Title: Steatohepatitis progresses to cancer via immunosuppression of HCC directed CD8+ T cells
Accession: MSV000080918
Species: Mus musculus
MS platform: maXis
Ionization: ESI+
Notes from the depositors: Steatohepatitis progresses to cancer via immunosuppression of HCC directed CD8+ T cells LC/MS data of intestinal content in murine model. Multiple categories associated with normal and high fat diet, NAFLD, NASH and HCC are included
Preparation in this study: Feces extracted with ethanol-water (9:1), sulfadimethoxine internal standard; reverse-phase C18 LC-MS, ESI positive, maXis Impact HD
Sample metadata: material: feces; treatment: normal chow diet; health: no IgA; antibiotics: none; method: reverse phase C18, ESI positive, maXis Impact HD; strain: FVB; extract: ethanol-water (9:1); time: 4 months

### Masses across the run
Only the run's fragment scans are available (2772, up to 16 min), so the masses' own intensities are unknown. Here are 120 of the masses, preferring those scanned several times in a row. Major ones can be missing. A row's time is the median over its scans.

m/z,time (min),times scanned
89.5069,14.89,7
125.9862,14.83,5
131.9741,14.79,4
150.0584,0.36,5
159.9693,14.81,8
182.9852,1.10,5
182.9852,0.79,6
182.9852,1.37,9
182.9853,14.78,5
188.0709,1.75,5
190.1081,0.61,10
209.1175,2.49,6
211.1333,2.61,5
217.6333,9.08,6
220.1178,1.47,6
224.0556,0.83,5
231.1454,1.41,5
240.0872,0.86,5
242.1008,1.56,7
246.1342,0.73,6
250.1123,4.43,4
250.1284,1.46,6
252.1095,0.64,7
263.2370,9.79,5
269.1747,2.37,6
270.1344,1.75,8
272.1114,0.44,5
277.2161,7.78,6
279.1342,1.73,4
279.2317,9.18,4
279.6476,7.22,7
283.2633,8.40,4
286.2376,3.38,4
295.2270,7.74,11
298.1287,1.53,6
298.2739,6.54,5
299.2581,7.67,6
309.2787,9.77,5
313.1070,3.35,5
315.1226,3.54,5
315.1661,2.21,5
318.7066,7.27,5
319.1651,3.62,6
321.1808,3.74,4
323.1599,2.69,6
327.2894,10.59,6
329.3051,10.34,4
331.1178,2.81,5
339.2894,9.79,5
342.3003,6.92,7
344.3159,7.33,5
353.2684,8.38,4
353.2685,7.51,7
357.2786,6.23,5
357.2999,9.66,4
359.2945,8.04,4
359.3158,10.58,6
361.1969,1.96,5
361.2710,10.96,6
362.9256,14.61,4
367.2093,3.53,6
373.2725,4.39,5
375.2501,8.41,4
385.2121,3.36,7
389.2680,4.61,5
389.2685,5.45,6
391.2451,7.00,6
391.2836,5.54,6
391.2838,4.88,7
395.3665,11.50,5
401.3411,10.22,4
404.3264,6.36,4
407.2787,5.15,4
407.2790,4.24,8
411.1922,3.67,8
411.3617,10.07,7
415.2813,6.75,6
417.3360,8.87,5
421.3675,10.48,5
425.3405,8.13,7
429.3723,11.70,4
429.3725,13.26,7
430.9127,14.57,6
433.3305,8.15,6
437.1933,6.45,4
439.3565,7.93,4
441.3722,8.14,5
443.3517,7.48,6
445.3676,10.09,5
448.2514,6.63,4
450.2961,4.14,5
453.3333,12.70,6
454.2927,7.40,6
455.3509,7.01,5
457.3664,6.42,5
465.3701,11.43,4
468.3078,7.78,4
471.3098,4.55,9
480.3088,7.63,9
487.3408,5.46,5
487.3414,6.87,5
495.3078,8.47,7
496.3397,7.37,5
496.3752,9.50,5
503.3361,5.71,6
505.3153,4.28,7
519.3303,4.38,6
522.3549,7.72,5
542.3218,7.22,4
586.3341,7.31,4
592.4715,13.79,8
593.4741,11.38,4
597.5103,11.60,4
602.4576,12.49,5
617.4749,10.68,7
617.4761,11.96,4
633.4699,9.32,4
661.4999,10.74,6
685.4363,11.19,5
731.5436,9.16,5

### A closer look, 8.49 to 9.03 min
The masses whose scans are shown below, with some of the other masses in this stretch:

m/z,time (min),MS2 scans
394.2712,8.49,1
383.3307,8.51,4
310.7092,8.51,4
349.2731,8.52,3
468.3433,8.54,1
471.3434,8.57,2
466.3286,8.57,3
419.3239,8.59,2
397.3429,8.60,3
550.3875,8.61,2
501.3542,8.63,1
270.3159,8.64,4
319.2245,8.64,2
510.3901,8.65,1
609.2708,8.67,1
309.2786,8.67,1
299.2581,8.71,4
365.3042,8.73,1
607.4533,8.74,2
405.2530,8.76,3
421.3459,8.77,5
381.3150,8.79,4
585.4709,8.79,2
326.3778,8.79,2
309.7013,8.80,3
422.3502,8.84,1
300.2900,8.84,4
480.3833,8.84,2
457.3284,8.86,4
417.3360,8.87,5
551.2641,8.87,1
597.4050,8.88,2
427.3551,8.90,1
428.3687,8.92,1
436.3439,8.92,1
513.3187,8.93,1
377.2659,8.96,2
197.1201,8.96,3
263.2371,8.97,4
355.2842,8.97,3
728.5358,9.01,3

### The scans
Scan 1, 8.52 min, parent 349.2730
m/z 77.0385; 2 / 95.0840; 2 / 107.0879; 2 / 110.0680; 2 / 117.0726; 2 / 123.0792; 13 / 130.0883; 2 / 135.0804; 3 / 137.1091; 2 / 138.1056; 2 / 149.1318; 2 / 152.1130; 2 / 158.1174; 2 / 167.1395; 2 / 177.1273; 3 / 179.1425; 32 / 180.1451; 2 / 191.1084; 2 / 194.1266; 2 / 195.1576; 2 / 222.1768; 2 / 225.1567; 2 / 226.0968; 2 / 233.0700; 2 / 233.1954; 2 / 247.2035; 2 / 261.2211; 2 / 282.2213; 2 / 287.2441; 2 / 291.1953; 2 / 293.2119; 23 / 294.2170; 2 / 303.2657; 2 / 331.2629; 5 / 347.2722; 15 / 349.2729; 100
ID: Ion formula C22H37O3+; adduct and structure open. (p = 0.97).
Assigned peaks:
m/z 77.0385 C6H5+
m/z 123.0792 C8H11O+
m/z 135.0804 C9H11O+
m/z 149.1318 C11H17+
m/z 177.1273 C12H17O+ loss of C10H20O2
m/z 179.1425 C12H19O+ loss of C10H18O2
m/z 261.2211 C18H29O+ loss of C4H8O2
m/z 291.1953 C18H27O3+ loss of C4H10
m/z 293.2119 C18H29O3+ loss of C4H8
m/z 331.2629 C22H35O2+ loss of H2O
m/z 349.2729 C22H37O3+ precursor
Structure candidates for C22H36O3 [M+H]+, most likely first:
18% 12,15-Epoxy-13,14-dimethyleicosa-10,12,14-trienoic acid, CCCCCc1oc(C=CCCCCCCCCC(=O)O)c(C)c1C
12% CCCC=Cc1oc(CCCCCCCCCCC(=O)O)c(C)c1C
70% other

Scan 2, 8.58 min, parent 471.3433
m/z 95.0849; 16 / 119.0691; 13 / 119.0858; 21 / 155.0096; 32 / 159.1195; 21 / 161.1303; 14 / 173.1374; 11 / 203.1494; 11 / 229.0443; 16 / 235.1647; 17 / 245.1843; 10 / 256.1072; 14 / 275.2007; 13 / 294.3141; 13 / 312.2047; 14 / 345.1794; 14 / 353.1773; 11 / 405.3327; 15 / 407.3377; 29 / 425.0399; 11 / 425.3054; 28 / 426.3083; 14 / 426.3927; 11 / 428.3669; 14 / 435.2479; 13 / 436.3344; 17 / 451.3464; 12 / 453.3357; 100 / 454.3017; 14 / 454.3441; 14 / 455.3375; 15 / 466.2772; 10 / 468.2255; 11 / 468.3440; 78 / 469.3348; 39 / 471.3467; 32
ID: Low-mass fragments fit 119.0858 C9H11+, 119.0691 C5H11O3+, 95.0849 C7H11+. No confident formula. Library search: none.

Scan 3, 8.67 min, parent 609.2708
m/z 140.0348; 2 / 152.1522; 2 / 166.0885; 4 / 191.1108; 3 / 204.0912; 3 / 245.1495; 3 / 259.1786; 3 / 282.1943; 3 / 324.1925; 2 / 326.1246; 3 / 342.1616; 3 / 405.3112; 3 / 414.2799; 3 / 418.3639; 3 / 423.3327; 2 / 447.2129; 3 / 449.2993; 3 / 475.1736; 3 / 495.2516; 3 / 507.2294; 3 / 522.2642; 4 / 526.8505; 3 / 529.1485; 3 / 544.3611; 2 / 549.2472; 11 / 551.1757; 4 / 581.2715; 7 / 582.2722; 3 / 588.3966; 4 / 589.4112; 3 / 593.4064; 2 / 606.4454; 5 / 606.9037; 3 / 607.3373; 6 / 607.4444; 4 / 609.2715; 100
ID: Neutral losses: C2H4O2 to 549.2472. Low-mass fragments fit 140.0348 C6H6NO3+. No confident formula. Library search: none.

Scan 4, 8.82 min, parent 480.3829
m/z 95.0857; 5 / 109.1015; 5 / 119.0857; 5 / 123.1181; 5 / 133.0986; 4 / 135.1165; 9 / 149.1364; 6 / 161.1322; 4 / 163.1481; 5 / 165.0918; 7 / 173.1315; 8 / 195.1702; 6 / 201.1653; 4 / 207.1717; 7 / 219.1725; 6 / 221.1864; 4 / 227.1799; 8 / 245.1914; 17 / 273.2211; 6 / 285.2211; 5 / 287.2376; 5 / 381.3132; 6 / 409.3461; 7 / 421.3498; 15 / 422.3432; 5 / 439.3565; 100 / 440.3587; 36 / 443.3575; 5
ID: Ion formula probably C32H50NO2+. Another ion of the same compound would help confirm this. (p = 0.70).
Assigned peaks:
m/z 95.0857 C7H11+
m/z 109.1015 C8H13+
m/z 119.0857 C9H11+
m/z 135.1165 C10H15+
m/z 161.1322 C12H17+
m/z 163.1481 C12H19+
m/z 173.1315 C13H17+
m/z 227.1799 C17H23+
m/z 273.2211 C19H29O+
m/z 285.2211 C20H29O+ loss of C12H21NO
m/z 287.2376 C20H31O+ loss of C12H19NO
m/z 381.3132 C27H41O+ loss of C5H9NO
m/z 409.3461 C29H45O+ loss of C3H5NO
m/z 422.3432 C29H44NO+ loss of C3H6O
m/z 439.3565 C30H47O2+ loss of C2H3N

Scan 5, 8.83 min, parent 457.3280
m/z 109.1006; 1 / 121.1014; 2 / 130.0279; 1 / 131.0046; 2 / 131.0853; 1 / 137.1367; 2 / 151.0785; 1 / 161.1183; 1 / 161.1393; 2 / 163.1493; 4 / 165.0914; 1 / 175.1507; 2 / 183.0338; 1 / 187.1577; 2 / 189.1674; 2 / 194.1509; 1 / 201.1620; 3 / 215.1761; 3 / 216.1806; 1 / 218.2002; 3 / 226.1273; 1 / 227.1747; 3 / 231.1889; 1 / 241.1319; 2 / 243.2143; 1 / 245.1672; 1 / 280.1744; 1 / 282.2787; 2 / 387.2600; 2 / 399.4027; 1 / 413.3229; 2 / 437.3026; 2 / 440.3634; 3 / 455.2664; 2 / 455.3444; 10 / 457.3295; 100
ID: Ion formula probably C29H45O4+. A better scan would help confirm this.

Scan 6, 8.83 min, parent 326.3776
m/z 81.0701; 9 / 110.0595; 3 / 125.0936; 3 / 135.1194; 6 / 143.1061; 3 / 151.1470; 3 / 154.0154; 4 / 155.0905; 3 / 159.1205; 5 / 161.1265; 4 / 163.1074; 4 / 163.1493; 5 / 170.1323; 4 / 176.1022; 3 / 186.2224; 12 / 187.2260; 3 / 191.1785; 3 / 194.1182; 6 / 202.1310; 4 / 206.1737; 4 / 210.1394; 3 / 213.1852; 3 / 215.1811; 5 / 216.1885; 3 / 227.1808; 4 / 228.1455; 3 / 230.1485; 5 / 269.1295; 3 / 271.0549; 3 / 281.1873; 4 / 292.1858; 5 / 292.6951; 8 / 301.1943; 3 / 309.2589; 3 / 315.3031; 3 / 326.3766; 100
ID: Ion formula C22H48N+; adduct and structure open. A better scan would help confirm this.

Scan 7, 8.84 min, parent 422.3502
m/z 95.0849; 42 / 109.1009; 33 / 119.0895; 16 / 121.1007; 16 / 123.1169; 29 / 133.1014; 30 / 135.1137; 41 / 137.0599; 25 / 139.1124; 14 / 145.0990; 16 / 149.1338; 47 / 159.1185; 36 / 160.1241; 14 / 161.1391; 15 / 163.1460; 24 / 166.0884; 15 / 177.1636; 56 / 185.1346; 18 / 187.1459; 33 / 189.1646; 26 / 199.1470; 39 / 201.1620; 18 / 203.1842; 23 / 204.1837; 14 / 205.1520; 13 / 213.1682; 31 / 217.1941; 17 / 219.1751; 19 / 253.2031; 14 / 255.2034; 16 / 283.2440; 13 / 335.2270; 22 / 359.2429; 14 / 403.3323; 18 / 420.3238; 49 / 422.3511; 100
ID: Ion formula probably C30H45O+. The selected precursor is its M+1 isotope peak.

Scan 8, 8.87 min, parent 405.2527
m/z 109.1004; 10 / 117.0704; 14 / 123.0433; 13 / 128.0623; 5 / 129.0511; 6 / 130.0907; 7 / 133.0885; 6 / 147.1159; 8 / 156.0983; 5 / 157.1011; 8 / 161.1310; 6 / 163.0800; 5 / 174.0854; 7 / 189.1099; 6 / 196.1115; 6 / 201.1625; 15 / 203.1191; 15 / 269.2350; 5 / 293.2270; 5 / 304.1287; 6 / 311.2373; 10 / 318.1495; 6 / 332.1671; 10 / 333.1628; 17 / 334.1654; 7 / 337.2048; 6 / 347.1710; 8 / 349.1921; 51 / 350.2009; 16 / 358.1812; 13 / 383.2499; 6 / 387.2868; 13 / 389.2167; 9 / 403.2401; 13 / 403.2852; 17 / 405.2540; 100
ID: Ion formula probably C26H33N2O2+. A better scan would help confirm this.

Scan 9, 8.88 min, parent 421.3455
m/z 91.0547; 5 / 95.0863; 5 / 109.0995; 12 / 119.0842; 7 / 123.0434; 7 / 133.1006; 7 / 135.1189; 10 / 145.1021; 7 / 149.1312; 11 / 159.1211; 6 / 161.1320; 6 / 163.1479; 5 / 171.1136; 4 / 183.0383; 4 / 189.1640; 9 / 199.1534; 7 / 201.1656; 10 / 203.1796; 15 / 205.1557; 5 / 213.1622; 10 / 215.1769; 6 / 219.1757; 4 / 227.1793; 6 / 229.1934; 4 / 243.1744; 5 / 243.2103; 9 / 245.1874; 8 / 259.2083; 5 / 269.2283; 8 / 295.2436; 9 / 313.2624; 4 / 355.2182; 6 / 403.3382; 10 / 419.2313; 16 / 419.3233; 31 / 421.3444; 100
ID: Ion formula C30H45O+; adduct and structure open. A better scan would help confirm this.

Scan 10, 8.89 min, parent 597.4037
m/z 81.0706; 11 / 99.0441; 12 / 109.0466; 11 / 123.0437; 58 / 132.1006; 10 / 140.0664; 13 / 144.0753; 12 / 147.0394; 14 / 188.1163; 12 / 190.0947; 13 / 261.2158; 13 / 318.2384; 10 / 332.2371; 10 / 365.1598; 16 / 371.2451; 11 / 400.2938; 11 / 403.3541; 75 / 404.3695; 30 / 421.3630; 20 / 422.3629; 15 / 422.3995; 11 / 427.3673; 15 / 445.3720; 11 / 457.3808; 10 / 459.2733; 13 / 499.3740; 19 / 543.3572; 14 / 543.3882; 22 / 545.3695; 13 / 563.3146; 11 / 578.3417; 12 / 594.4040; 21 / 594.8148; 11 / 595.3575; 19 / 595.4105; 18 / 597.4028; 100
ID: Low-mass fragments fit 99.0441 C5H7O2+, 81.0706 C6H9+. No confident formula. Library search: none.

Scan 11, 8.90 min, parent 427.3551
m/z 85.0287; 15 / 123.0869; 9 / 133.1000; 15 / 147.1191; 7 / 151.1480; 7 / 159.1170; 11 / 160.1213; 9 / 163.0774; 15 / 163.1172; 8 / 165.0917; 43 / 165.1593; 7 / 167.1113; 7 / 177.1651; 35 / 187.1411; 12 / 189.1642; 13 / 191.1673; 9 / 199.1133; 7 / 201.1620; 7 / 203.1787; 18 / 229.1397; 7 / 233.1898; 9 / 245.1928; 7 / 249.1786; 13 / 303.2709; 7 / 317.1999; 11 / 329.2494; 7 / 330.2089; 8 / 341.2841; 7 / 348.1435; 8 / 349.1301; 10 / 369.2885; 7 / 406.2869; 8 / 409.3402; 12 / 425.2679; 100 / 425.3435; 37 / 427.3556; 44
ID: Ion formula C29H47O2+; adduct and structure open. A better scan would help confirm this.

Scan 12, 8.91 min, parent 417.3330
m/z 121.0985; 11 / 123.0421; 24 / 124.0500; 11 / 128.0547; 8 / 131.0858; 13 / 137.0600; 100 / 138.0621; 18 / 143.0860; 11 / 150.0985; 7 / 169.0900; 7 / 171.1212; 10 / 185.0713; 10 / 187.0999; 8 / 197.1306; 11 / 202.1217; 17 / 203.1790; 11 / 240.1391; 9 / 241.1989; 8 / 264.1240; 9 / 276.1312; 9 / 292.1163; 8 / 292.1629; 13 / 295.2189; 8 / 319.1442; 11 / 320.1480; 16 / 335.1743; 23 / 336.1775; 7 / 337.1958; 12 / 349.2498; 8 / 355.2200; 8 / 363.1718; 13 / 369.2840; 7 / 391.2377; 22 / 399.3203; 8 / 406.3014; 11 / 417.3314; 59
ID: Low-mass fragments fit 143.0860 C11H11+, 131.0858 C10H11+, 124.0500 C5H6N3O+. Tentative formulas, best first: C22H45N2O5+, score 0.46. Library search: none.

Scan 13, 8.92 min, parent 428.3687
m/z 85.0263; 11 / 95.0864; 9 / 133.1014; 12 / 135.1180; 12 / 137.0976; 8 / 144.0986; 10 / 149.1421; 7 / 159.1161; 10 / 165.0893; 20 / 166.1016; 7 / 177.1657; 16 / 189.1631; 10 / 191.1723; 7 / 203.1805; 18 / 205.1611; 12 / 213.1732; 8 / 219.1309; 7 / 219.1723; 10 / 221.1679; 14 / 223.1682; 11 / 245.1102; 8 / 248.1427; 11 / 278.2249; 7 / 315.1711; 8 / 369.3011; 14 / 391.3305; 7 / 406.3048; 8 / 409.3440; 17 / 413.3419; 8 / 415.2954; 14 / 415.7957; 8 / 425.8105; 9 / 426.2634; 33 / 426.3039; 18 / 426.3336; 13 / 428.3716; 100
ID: Low-mass fragments fit 159.1161 C12H15+, 133.1014 C10H13+. No confident formula. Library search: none.

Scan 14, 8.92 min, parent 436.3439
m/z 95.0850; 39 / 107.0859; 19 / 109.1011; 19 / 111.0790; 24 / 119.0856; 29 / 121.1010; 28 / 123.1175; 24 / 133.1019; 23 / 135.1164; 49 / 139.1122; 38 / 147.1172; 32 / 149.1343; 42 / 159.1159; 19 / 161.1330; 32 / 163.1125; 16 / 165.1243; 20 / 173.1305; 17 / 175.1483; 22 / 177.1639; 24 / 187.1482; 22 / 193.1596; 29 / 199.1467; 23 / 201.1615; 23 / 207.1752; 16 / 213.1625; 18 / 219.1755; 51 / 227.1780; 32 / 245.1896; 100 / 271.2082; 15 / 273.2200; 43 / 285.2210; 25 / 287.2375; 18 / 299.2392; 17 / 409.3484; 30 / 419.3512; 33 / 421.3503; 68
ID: Ion formula probably C26H46NO4+. A better scan would help confirm this. (p = 0.79).
Assigned peaks:
m/z 95.0850 C7H11+
m/z 107.0859 C8H11+
m/z 109.1011 C8H13+
m/z 119.0856 C9H11+
m/z 121.1010 C9H13+
m/z 123.1175 C9H15+
m/z 133.1019 C10H13+
m/z 135.1164 C10H15+
m/z 139.1122 C9H15O+
m/z 147.1172 C11H15+
m/z 159.1159 C12H15+
m/z 161.1330 C12H17+
m/z 175.1483 C13H19+
m/z 177.1639 C13H21+
m/z 187.1482 C14H19+
m/z 199.1467 C15H19+
m/z 207.1752 C14H23O+
m/z 213.1625 C16H21+
m/z 227.1780 C17H23+
m/z 245.1896 C17H25O+ loss of C9H21NO3
m/z 273.2200 C19H29O+ loss of C7H17NO3
m/z 287.2375 C20H31O+ loss of C6H15NO3

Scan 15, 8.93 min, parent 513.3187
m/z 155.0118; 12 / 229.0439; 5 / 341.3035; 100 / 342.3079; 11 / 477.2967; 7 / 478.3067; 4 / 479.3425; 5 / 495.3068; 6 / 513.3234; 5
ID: Likely the lipid LPG 18:0 (C24H49O9P, [M+H]+). (p = 0.73).
Assigned peaks:
m/z 341.3035 C21H41O3+ loss of C3H9O6P
m/z 477.2967 C24H46O7P+ loss of 2 H2O
m/z 495.3068 C24H48O8P+ loss of H2O
m/z 513.3234 C24H50O9P+ precursor

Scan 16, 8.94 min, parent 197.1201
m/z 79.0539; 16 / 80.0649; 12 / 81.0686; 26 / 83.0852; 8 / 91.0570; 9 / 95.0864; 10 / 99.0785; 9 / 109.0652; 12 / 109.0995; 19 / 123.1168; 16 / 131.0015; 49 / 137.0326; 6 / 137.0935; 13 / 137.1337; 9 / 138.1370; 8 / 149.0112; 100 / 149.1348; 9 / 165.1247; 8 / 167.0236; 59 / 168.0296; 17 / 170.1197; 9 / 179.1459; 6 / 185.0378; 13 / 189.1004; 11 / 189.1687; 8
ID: No confident formula. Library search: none.

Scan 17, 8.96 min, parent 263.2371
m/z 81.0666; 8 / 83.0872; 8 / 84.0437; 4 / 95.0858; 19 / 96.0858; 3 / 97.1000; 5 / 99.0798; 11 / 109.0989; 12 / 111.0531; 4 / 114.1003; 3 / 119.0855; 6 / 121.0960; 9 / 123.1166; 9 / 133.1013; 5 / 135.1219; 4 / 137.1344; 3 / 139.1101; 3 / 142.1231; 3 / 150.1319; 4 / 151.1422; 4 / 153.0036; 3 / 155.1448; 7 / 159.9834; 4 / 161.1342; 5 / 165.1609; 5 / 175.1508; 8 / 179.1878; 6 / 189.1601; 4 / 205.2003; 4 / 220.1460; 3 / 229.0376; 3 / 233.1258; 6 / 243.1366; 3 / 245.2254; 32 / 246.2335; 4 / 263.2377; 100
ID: Ion formula C18H31O+; adduct and structure open. Possibly formed in the source.

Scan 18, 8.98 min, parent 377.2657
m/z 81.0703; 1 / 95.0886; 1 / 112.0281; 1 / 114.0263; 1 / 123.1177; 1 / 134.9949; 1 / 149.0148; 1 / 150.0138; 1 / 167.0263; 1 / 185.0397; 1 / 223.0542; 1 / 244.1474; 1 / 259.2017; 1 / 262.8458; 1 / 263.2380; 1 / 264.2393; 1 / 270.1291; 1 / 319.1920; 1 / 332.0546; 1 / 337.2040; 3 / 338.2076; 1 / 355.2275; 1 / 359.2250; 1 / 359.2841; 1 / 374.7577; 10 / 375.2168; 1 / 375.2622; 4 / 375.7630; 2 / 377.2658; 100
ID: Ion formula C21H38NaO4+; adduct and structure open. Another ion of the same compound would help confirm this.

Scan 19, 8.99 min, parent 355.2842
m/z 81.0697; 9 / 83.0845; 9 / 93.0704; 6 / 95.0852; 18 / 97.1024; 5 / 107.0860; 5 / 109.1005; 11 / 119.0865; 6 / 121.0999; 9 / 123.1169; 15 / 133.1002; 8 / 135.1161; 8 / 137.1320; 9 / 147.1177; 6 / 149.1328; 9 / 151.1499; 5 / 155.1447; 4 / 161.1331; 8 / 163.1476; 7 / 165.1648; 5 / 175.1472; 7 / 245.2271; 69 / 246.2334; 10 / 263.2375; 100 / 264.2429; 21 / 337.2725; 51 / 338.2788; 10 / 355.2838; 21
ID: [M+H]+ of MG 18:2, C21H38O4; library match, given at the level the spectrum supports. Double-bond position and branching are not determined.
Assigned peaks:
m/z 81.0697 C6H9+
m/z 83.0845 C6H11+
m/z 93.0704 C7H9+
m/z 95.0852 C7H11+
m/z 107.0860 C8H11+
m/z 109.1005 C8H13+
m/z 123.1169 C9H15+
m/z 133.1002 C10H13+
m/z 135.1161 C10H15+
m/z 137.1320 C10H17+
m/z 149.1328 C11H17+
m/z 161.1331 C12H17+
m/z 163.1476 C12H19+ loss of C9H20O4
m/z 175.1472 C13H19+
m/z 245.2271 C18H29+
m/z 263.2375 C18H31O+ loss of C3H8O3
m/z 337.2725 C21H37O3+ loss of H2O
m/z 355.2838 C21H39O4+ precursor

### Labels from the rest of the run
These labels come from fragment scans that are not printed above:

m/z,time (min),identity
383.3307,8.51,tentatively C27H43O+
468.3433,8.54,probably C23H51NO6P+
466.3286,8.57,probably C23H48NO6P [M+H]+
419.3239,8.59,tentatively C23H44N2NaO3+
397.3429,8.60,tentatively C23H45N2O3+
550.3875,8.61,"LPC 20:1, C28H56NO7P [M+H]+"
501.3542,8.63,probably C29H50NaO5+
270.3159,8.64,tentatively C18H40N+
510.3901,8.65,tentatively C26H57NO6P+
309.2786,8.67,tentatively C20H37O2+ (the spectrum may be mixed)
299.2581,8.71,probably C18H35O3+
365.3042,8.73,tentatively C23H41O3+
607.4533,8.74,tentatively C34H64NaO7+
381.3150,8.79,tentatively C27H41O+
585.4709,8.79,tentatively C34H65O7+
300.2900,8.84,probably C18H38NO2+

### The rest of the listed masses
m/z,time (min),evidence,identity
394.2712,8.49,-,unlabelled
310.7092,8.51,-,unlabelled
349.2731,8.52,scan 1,C22H37O3+
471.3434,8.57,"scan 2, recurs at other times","unlabelled (perhaps background, or a peak's tail)"
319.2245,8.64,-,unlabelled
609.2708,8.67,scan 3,unlabelled
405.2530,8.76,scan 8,tentatively C26H33N2O2+
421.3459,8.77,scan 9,probably C30H45O+
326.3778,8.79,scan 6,probably C22H48N+
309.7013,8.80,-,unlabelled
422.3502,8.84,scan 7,perhaps an isotope peak of C30H45O+
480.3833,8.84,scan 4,tentatively C32H50NO2+
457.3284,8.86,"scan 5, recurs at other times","tentatively C29H45O4+ (perhaps background, or a peak's tail)"
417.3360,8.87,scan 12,unlabelled
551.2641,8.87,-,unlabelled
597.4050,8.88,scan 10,unlabelled
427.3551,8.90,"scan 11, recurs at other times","probably C29H47O2+ (perhaps background, or a peak's tail)"
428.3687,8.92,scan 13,unlabelled
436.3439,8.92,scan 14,tentatively C26H46NO4+
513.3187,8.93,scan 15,"likely LPG 18:0, C24H49O9P [M+H]+"
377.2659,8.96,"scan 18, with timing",probably [M+Na]+ of the molecule that gives 355.2842 (putatively MG 18:2)
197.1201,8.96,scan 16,unlabelled
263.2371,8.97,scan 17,probably C18H31O+
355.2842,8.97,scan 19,"putatively MG 18:2, C21H38O4 [M+H]+"
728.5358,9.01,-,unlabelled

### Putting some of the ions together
- At 8.97 min, 2 masses probably come from one molecule, putatively MG 18:2 (C21H38O4): 355.2842 [M+H]+ and 377.2659 [M+Na]+.